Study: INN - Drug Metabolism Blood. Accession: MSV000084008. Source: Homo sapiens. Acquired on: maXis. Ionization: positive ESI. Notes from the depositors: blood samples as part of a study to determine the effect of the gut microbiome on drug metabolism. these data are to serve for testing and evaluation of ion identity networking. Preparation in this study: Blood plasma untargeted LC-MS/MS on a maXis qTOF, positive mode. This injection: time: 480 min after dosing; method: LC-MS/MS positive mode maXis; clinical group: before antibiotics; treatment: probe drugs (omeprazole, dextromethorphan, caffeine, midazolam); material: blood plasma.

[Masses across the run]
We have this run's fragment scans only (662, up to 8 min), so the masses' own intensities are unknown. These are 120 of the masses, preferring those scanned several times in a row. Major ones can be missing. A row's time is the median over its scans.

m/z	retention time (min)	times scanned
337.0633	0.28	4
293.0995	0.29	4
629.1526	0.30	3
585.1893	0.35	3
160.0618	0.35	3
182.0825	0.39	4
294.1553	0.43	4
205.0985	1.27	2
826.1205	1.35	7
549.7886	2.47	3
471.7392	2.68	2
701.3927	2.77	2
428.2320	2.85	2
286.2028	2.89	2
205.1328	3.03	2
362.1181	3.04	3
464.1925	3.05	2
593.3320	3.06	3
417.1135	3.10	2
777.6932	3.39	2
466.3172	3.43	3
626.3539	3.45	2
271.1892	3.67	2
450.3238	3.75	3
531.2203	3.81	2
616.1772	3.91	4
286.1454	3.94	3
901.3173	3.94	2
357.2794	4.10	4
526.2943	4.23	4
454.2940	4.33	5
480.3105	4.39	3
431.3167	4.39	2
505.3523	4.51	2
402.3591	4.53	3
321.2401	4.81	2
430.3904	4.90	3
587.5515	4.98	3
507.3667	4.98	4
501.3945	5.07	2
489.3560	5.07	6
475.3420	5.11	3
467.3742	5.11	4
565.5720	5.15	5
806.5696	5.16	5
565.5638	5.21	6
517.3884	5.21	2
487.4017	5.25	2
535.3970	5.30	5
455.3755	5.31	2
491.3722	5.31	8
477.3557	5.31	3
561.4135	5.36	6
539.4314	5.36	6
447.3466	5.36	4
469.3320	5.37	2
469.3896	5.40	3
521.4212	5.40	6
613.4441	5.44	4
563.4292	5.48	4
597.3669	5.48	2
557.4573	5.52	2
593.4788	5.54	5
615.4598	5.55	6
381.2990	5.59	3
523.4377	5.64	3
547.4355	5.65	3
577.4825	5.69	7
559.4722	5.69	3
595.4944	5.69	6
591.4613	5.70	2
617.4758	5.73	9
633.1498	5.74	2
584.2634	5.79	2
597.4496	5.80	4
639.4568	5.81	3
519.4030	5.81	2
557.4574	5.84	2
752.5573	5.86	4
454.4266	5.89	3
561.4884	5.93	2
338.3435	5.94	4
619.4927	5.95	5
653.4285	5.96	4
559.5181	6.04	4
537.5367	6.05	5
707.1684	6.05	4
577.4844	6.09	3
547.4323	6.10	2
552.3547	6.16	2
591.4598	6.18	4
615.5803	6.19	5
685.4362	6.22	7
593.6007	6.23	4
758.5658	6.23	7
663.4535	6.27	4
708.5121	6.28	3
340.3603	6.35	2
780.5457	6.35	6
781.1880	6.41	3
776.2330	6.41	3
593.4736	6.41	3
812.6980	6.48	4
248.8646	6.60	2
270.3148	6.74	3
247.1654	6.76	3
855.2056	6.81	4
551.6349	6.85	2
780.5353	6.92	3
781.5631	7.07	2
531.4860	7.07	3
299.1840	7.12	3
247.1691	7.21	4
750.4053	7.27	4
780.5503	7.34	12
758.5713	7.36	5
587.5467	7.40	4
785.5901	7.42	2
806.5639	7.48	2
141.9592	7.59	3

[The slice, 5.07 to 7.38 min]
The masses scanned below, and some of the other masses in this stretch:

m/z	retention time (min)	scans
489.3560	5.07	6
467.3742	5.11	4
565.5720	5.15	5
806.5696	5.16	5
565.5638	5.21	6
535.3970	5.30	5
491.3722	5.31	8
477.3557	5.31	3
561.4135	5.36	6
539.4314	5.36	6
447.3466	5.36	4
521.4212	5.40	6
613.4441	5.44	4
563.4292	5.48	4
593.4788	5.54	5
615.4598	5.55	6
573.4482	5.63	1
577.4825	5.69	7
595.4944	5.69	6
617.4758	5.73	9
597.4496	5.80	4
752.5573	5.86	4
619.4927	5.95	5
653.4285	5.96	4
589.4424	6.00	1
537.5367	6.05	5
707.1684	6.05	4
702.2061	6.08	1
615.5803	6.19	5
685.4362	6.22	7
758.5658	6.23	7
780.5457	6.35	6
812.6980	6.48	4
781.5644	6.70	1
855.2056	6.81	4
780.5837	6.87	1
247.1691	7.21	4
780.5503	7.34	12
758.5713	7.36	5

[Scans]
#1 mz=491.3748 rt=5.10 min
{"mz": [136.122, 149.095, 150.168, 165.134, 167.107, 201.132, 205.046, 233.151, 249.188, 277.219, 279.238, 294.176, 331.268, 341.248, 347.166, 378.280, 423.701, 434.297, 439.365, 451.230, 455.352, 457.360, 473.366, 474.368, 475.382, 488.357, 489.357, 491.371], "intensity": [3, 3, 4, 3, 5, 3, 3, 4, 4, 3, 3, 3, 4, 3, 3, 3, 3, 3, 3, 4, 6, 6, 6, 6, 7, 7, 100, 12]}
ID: Best ion formula, uncertain: C30H51O5+.

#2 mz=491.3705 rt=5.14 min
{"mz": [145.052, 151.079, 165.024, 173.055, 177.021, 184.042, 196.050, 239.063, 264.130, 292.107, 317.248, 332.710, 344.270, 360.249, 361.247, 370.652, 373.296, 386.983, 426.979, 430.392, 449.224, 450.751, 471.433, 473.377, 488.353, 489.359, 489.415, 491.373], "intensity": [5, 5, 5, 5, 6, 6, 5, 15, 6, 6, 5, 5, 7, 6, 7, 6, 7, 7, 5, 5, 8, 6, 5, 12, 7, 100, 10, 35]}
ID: Composition C30H51O5+; not identified further. A better scan would help confirm this.

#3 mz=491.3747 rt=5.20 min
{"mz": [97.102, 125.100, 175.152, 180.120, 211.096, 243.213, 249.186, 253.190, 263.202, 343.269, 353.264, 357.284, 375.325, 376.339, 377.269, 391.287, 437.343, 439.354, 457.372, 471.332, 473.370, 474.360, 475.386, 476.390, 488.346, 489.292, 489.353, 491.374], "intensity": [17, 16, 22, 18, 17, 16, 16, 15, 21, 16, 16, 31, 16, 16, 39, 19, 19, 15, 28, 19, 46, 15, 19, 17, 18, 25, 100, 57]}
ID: Best ion formula, uncertain: C30H51O5+.

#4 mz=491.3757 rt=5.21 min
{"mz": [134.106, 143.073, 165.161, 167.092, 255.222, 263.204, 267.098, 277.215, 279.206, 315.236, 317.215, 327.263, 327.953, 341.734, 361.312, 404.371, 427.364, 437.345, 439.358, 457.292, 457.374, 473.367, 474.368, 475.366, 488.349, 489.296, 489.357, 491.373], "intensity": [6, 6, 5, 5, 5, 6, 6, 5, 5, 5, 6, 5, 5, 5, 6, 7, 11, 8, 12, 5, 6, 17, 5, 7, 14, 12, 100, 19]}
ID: Composition C30H51O5+; not identified further. A better scan would help confirm this.

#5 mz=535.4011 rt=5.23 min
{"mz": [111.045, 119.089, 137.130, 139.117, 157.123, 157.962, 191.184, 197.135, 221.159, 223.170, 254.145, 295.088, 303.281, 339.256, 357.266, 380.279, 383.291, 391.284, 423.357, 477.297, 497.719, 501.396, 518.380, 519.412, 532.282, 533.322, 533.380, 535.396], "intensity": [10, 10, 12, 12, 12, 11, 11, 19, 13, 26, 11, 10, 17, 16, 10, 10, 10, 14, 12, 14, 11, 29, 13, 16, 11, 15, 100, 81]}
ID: Best ion formula, uncertain: C32H55O6+. A better scan would help confirm this.

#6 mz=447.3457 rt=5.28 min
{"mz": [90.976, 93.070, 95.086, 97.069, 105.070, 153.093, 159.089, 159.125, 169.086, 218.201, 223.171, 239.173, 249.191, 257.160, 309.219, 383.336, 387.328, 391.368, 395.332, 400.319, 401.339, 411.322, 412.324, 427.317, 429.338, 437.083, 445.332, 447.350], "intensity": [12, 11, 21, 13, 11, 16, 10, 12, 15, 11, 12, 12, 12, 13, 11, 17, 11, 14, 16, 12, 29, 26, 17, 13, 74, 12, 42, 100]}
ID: Best ion formula, uncertain: C28H47O4+.

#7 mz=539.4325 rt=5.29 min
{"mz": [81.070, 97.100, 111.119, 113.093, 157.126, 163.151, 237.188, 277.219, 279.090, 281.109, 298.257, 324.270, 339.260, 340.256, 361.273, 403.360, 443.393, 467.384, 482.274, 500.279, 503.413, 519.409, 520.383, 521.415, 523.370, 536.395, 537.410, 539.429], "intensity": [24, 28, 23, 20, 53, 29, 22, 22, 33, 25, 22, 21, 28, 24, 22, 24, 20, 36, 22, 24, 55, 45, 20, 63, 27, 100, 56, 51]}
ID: Best ion formula, uncertain: C32H59O6+. A better scan would help confirm this. Much of the strong signal is not assigned to this ion.

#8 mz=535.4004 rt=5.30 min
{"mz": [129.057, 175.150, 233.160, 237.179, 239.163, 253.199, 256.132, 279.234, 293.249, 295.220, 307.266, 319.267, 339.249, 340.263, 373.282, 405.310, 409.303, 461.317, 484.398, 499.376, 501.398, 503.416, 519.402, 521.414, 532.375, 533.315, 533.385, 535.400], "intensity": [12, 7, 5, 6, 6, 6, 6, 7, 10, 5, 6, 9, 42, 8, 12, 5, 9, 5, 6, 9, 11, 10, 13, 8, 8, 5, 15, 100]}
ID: Best ion formula, uncertain: C32H55O6+. A better scan would help confirm this.

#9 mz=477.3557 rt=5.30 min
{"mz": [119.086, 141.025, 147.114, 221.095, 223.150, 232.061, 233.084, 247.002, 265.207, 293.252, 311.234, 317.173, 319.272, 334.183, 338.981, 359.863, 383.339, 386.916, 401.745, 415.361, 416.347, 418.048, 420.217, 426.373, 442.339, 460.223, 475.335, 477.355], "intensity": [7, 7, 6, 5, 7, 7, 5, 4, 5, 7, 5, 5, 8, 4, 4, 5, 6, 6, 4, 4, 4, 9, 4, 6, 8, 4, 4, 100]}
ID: Best ion formula, uncertain: C29H49O5+. A better scan would help confirm this.

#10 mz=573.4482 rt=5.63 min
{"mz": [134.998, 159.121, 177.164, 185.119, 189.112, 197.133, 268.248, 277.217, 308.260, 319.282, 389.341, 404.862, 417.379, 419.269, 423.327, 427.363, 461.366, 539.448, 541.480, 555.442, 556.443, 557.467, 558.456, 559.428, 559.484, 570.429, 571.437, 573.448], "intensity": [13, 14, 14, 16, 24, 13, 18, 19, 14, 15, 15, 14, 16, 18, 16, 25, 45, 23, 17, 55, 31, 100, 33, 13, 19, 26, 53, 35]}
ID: Best ion formula, uncertain: C36H61O5+. A better scan would help confirm this.

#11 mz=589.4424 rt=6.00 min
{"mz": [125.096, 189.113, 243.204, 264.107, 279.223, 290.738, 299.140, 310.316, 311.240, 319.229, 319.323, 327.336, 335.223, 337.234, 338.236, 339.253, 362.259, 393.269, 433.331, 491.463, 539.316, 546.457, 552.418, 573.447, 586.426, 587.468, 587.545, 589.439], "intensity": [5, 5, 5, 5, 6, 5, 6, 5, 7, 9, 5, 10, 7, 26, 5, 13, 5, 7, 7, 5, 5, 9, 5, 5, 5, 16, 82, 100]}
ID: Best ion formula, uncertain: C34H62NaO6+. This ion alone may not settle the call.

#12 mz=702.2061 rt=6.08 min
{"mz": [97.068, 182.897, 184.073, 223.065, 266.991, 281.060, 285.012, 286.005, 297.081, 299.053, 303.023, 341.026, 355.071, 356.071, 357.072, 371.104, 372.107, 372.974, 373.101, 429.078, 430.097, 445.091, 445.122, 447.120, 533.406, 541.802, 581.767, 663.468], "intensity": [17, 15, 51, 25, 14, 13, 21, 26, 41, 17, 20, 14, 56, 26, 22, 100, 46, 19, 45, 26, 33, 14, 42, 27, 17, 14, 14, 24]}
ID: Reads as siloxane background ion. A better scan would help confirm this.

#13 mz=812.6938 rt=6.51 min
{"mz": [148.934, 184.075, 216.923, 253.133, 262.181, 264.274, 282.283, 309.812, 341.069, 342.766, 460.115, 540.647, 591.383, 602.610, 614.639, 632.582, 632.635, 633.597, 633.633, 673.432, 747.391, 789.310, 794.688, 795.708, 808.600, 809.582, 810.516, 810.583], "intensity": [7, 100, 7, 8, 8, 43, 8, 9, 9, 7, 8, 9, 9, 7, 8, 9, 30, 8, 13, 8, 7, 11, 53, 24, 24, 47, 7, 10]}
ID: Losses from the precursor: H2O to 794.688, C6H12O6 to 632.635. Formula: undetermined. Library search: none.

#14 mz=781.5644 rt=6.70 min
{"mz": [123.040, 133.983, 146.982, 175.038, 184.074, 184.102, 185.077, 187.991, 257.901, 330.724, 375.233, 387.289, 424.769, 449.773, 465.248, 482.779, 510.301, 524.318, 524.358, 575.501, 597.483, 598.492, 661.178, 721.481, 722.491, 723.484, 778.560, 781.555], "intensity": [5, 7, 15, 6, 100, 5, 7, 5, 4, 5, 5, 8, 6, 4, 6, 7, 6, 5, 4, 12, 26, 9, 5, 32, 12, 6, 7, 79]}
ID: A weak lead: PC 36:5, C44H78NO8P, [M+H]+. What was isolated is the M+1 isotope of that ion.

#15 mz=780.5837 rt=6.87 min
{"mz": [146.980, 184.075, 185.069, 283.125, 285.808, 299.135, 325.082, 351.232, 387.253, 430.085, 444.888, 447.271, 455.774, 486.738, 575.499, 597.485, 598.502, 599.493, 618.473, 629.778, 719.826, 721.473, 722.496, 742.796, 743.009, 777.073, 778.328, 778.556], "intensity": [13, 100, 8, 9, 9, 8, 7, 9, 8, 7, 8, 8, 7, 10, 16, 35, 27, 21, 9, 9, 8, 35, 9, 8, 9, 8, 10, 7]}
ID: Best ion formula, uncertain: C45H83NO7P+.

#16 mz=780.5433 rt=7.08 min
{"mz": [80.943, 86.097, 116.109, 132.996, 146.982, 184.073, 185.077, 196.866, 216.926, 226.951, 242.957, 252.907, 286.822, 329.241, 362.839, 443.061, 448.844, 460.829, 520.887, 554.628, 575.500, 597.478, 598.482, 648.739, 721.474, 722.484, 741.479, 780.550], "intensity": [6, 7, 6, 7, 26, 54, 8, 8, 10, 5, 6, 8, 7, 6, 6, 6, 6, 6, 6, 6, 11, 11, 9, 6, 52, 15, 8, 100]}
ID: Losses from the precursor: C3H9N to 721.474. Low-mass fragments fit 116.109 C6H14NO+, 86.097 C5H12N+. Formula: undetermined. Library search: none.

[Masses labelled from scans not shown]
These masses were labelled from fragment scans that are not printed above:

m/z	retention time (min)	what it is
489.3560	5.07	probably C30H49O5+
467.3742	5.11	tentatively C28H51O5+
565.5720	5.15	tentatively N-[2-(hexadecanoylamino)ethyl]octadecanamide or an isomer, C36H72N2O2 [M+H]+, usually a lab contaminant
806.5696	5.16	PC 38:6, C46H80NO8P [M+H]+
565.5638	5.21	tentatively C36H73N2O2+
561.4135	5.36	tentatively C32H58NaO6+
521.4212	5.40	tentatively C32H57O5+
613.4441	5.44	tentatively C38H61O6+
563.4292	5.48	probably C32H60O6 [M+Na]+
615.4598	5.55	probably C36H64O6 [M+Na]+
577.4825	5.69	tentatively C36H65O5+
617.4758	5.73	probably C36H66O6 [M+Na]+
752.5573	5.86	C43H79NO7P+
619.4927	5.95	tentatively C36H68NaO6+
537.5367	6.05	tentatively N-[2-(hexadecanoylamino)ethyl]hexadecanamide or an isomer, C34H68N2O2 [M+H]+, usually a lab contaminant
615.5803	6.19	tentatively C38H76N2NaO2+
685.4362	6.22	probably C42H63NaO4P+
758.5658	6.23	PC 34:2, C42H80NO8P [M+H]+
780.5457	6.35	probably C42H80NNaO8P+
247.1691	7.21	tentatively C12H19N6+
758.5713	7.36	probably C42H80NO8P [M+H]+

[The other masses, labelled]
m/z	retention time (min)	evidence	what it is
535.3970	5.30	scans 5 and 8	tentatively C32H55O6+
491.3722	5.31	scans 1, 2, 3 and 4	tentatively C30H51O5+
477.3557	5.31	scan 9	tentatively C29H49O5+
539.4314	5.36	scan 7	tentatively C32H59O6+ (the spectrum may be mixed)
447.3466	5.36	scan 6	tentatively C28H47O4+
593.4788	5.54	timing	probably [M+H]+ of the molecule that gives 615.4598 (C36H64O6)
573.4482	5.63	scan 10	tentatively C36H61O5+
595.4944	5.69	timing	probably [M+H]+ of the molecule that gives 617.4758 (C36H66O6)
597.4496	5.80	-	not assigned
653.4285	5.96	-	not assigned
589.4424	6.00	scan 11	tentatively C34H62NaO6+
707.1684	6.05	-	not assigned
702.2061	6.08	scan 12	probably a siloxane background ion
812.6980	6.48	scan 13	not assigned
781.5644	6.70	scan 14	perhaps an isotope peak of C44H79NO8P+
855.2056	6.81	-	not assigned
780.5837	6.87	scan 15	tentatively C45H83NO7P+
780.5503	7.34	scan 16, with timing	probably [M+Na]+ of the molecule that gives 758.5713 (C42H80NO8P)

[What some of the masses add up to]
- At 5.55 min, 2 masses probably come from one molecule, C36H64O6: 615.4598 [M+Na]+ and 593.4788 [M+H]+.
- At 5.73 min, 2 masses probably come from one molecule, C36H66O6: 617.4758 [M+Na]+ and 595.4944 [M+H]+.
- At 7.36 min, 2 masses probably come from one molecule, C42H80NO8P: 758.5713 [M+H]+ and 780.5503 [M+Na]+.